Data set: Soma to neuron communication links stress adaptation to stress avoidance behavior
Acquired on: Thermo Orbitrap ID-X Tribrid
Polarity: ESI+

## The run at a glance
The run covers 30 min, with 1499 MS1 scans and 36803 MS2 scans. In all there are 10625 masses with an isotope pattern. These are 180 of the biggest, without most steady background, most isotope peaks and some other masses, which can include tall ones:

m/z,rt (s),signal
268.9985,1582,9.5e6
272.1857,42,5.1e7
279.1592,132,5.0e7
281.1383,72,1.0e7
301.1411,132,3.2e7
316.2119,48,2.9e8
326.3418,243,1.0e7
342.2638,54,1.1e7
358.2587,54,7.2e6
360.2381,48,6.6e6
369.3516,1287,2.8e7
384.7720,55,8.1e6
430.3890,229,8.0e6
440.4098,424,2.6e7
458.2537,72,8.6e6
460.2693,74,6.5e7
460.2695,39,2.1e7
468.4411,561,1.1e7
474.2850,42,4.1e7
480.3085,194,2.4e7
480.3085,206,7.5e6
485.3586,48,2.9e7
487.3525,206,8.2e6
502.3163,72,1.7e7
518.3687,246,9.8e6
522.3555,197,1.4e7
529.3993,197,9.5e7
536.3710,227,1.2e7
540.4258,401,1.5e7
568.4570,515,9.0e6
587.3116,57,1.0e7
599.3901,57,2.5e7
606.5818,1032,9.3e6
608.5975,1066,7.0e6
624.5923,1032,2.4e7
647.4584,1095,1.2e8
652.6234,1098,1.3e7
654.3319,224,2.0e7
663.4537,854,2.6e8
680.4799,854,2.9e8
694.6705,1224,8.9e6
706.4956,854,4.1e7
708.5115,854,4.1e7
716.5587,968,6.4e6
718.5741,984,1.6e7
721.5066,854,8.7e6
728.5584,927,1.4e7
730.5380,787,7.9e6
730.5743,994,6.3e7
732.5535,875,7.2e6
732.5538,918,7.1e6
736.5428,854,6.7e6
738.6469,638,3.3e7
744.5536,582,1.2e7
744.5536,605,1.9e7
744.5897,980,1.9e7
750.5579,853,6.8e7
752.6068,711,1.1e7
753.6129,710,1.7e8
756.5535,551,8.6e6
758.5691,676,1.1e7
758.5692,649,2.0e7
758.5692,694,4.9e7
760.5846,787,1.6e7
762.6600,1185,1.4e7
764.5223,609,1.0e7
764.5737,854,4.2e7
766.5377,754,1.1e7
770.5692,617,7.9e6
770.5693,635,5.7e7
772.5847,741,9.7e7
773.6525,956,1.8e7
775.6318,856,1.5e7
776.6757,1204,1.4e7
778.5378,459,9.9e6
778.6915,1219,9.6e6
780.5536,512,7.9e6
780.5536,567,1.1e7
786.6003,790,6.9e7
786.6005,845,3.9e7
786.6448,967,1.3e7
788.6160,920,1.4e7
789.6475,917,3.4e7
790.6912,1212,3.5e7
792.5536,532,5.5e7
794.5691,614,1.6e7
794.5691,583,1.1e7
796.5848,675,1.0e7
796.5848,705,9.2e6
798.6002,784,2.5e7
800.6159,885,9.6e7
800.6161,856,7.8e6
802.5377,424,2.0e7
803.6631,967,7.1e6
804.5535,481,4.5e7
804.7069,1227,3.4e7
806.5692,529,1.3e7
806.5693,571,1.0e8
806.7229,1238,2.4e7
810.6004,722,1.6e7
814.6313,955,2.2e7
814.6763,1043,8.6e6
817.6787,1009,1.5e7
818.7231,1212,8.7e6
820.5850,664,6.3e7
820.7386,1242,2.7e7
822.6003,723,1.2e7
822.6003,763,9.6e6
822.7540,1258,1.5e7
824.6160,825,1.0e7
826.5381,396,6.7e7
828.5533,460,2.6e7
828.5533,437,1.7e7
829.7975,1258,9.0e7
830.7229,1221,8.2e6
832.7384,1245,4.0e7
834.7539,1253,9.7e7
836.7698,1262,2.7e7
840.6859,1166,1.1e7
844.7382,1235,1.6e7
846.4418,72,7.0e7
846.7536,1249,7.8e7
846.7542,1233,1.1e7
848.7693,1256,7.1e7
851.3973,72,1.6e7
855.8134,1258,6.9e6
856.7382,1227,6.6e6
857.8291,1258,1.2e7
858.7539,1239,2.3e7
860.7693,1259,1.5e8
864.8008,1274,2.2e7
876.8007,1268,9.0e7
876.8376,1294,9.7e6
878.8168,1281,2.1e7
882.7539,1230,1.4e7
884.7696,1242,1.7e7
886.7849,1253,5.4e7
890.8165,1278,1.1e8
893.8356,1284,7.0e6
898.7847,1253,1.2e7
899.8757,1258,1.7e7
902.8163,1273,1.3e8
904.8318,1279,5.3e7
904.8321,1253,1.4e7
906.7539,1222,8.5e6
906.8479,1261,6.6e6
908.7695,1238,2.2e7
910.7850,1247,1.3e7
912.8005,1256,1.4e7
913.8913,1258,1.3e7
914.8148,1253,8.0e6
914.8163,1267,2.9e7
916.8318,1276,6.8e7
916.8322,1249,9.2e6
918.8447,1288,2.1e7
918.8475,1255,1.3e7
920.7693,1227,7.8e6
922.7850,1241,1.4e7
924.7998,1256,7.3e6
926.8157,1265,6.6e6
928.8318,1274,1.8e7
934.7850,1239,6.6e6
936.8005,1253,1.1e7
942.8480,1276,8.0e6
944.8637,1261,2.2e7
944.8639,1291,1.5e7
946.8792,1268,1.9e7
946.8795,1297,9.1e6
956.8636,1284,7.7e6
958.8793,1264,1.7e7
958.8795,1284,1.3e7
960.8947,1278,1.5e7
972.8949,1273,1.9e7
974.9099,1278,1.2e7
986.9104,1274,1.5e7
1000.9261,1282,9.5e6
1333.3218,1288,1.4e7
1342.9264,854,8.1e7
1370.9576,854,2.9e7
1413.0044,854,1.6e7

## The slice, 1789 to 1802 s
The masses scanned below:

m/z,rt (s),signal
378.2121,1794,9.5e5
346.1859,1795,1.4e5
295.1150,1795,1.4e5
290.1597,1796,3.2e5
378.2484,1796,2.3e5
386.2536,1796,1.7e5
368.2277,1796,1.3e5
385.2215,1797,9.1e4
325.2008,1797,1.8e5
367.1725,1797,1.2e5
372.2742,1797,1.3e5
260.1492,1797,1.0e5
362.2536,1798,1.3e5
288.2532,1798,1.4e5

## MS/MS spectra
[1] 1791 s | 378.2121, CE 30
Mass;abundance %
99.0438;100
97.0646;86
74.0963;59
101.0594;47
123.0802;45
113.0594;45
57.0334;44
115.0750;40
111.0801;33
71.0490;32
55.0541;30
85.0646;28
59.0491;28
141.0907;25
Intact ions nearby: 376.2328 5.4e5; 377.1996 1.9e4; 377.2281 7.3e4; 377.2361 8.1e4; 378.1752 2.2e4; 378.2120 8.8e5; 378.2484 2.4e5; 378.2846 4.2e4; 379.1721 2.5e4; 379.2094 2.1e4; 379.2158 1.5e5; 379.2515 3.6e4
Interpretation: Composition C17H32NO8+; not identified further.
Peak assignments:
- m/z 55.0541 C4H7+
- m/z 57.0334 C3H5O+
- m/z 59.0491 C3H7O+
- m/z 71.0490 C4H7O+
- m/z 85.0646 C5H9O+
- m/z 97.0646 C6H9O+
- m/z 99.0438 C5H7O2+
- m/z 101.0594 C5H9O2+
- m/z 111.0801 C7H11O+
- m/z 113.0594 C6H9O2+
- m/z 115.0750 C6H11O2+
- m/z 123.0802 C8H11O+
- m/z 141.0907 C8H13O2+

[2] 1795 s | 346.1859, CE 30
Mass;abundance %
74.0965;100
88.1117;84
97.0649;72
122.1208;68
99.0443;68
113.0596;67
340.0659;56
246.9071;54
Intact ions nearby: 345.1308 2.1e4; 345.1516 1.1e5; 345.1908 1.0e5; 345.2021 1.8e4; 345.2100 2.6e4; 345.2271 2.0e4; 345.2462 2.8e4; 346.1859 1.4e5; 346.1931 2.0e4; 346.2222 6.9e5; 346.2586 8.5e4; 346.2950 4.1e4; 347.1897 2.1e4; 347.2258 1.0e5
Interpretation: Best ion formula, uncertain: C16H28NO7+. The spectrum may be mixed.
Peak assignments:
- m/z 74.0965 C4H12N+
- m/z 88.1117 C5H14N+
- m/z 97.0649 C6H9O+
- m/z 99.0443 C5H7O2+
- m/z 113.0596 C6H9O2+

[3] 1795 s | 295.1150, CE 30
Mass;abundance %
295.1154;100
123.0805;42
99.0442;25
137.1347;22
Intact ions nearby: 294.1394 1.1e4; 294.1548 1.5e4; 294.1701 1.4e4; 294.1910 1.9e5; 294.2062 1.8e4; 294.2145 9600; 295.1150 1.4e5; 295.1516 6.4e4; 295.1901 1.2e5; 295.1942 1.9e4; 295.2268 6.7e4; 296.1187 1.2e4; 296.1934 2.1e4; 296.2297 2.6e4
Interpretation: Likely formula C13H20O6 ([M+Na]+, ion C13H20NaO6+). This ion alone may not settle the call. The spectrum may be mixed.
Peak assignments:
- m/z 99.0442 C5H7O2+
- m/z 123.0805 C8H11O+
- m/z 295.1154 C13H20NaO6+ precursor

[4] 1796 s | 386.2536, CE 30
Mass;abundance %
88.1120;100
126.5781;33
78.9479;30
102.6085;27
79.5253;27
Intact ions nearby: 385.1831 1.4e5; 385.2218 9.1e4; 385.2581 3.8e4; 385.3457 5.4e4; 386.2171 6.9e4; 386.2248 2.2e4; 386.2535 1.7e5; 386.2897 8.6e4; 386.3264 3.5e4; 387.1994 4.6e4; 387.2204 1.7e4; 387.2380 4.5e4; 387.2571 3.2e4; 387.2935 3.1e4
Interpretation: Best ion formula, uncertain: C20H36NO6+. A better scan would help confirm this. Much of the strong signal is not assigned to this ion. The spectrum may be mixed.

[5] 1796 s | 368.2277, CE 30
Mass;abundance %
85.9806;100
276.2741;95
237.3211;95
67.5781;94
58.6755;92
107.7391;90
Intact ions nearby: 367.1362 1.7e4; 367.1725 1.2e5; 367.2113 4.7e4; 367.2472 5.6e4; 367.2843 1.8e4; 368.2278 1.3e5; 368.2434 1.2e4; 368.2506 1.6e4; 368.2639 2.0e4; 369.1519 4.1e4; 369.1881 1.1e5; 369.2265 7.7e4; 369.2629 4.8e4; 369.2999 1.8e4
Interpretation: Best ion formula, uncertain: C16H34NO8+. This ion alone may not settle the call. Much of the strong signal is not assigned to this ion.

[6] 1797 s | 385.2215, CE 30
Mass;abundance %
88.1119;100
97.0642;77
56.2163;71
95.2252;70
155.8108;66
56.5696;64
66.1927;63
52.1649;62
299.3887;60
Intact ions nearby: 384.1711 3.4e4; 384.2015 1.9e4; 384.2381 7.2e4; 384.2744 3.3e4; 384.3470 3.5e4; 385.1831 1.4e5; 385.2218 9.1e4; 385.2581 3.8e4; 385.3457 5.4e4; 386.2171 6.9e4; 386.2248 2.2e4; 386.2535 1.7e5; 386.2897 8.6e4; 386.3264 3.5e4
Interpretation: Best ion formula, uncertain: C20H33O7+. This ion alone may not settle the call. Much of the strong signal is not assigned to this ion. The spectrum may be mixed.

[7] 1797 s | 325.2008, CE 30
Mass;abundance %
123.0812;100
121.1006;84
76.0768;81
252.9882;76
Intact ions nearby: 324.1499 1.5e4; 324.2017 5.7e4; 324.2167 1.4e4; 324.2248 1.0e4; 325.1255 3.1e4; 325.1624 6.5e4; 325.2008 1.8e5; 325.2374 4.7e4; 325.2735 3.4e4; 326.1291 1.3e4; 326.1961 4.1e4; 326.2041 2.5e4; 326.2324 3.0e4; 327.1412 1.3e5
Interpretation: Composition C18H29O5+; not identified further. A better scan would help confirm this.
Peak assignments:
- m/z 121.1006 C9H13+
- m/z 123.0812 C8H11O+

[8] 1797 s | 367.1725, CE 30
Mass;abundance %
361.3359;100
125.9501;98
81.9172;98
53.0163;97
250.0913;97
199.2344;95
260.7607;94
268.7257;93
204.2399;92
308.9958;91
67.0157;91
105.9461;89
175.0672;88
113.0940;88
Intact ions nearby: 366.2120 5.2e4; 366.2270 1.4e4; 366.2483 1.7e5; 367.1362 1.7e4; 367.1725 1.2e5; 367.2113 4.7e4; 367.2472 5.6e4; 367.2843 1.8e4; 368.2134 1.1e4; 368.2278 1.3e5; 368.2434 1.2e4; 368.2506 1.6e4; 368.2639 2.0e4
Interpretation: Composition C17H28NaO7+; not identified further. This ion alone may not settle the call. Much of the strong signal is not assigned to this ion. The spectrum may be mixed.

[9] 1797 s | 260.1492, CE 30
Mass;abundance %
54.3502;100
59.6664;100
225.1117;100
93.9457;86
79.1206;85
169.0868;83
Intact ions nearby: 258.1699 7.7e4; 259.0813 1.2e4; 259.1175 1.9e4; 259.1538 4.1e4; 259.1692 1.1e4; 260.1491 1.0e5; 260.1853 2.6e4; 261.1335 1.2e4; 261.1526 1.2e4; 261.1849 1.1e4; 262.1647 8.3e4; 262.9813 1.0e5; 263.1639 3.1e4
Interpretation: Best ion formula, uncertain: C12H22NO5+. Much of the strong signal is not assigned to this ion.

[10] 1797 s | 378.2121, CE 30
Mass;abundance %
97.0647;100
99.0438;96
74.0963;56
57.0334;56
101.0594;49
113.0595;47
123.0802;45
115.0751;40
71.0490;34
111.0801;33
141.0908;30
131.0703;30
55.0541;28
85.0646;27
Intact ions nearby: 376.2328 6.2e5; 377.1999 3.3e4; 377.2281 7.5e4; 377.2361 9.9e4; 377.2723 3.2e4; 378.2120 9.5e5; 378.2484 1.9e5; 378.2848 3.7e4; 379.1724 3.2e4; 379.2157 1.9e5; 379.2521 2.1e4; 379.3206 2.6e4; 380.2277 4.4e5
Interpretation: Composition C17H32NO8+; not identified further.
Peak assignments:
- m/z 55.0541 C4H7+
- m/z 57.0334 C3H5O+
- m/z 71.0490 C4H7O+
- m/z 85.0646 C5H9O+
- m/z 97.0647 C6H9O+
- m/z 99.0438 C5H7O2+
- m/z 101.0594 C5H9O2+
- m/z 111.0801 C7H11O+
- m/z 113.0595 C6H9O2+
- m/z 115.0751 C6H11O2+
- m/z 123.0802 C8H11O+
- m/z 131.0703 C6H11O3+
- m/z 141.0908 C8H13O2+

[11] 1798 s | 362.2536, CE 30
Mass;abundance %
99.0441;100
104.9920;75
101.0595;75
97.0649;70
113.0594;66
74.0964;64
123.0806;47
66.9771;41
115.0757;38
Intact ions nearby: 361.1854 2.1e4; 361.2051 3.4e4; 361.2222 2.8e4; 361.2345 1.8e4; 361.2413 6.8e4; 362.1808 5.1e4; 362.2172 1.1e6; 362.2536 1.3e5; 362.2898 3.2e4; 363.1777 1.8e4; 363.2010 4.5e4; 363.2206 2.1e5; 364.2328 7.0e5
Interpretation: Composition C18H36NO6+; not identified further.
Peak assignments:
- m/z 74.0964 C4H12N+
- m/z 97.0649 C6H9O+
- m/z 99.0441 C5H7O2+
- m/z 101.0595 C5H9O2+
- m/z 113.0594 C6H9O2+
- m/z 115.0757 C6H11O2+
- m/z 123.0806 C8H11O+

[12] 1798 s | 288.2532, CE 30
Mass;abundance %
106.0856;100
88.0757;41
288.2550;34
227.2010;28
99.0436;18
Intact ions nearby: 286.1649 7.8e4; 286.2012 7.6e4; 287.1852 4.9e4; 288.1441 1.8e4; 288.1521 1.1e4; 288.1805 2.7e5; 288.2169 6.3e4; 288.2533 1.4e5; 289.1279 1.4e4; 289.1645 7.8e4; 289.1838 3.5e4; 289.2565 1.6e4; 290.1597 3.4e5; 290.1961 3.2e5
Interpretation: Lauryl diethanolamide, CCCCCCCCCCCC(=O)N(CCO)CCO or a close isomer (C16H33NO3, [M+H]+). Likely class: Fatty Acyls.
Peak assignments:
- m/z 88.0757 C4H10NO+
- m/z 99.0436 C5H7O2+
- m/z 106.0856 C4H12NO2+
- m/z 227.2010 C14H27O2+ loss of C2H7NO
- m/z 288.2550 C16H34NO3+ precursor
Candidates for C16H33NO3 [M+H]+, with the chance of each:
- Lauryl diethanolamide, CCCCCCCCCCCC(=O)N(CCO)CCO, p=16%
- something else, p=84%

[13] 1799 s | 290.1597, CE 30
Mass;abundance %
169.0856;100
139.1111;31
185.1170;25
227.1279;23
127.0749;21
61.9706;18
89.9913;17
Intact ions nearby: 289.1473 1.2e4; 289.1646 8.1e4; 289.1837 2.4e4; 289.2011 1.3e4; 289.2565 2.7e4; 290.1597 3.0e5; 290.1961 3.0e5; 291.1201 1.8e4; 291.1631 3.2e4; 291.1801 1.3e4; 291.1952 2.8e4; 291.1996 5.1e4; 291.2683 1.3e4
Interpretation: Likely formula C13H20O6 ([M+NH4]+, ion C13H24NO6+).
Peak assignments:
- m/z 127.0749 C7H11O2+
- m/z 139.1111 C9H15O+
- m/z 169.0856 C9H13O3+
- m/z 185.1170 C10H17O3+
- m/z 227.1279 C12H19O4+ loss of CH5NO2

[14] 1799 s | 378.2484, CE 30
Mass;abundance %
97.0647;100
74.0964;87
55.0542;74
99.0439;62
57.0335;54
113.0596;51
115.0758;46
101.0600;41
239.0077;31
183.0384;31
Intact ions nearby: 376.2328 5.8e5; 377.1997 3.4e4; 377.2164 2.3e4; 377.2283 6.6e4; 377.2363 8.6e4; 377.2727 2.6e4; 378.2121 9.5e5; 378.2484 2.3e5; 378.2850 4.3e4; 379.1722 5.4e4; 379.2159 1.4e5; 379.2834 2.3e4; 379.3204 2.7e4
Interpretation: Composition C18H36NO7+; not identified further.
Peak assignments:
- m/z 55.0542 C4H7+
- m/z 57.0335 C3H5O+
- m/z 97.0647 C6H9O+
- m/z 99.0439 C5H7O2+
- m/z 101.0600 C5H9O2+
- m/z 113.0596 C6H9O2+
- m/z 115.0758 C6H11O2+

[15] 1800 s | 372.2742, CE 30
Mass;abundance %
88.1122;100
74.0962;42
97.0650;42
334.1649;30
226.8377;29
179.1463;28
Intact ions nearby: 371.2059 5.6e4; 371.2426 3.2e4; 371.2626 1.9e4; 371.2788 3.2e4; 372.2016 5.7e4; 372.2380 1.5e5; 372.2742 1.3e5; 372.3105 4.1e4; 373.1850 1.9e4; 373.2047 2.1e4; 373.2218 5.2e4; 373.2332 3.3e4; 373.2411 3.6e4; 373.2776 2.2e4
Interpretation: Best ion formula, uncertain: C20H38NO5+. The spectrum may be mixed.
Peak assignments:
- m/z 74.0962 C4H12N+
- m/z 88.1122 C5H14N+
- m/z 97.0650 C6H9O+

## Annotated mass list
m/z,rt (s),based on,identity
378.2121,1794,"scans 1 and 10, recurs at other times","C17H32NO8+ (perhaps background, or a peak's tail)"
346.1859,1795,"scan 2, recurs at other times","tentatively C16H28NO7+ (the spectrum may be mixed) (perhaps background, or a peak's tail)"
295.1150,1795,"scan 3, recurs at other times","probably C13H20O6 [M+Na]+ (the spectrum may be mixed) (perhaps background, or a peak's tail)"
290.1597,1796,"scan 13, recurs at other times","probably C13H20O6 [M+NH4]+ (perhaps background, or a peak's tail)"
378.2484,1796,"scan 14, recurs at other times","C18H36NO7+ (perhaps background, or a peak's tail)"
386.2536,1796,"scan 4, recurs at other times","tentatively C20H36NO6+ (the spectrum may be mixed) (perhaps background, or a peak's tail)"
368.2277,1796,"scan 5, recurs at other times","tentatively C16H34NO8+ (the spectrum may be mixed) (perhaps background, or a peak's tail)"
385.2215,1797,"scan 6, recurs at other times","tentatively C20H33O7+ (the spectrum may be mixed) (perhaps background, or a peak's tail)"
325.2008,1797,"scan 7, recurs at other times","probably C18H29O5+ (perhaps background, or a peak's tail)"
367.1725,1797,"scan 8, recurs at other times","probably C17H28NaO7+ (the spectrum may be mixed) (perhaps background, or a peak's tail)"
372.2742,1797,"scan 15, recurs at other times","tentatively C20H38NO5+ (the spectrum may be mixed) (perhaps background, or a peak's tail)"
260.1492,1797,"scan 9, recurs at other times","tentatively C12H22NO5+ (the spectrum may be mixed) (perhaps background, or a peak's tail)"
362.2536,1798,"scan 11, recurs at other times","C18H36NO6+ (perhaps background, or a peak's tail)"
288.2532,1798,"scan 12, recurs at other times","Lauryl diethanolamide or an isomer, C16H33NO3 [M+H]+, usually a lab contaminant (perhaps background, or a peak's tail)"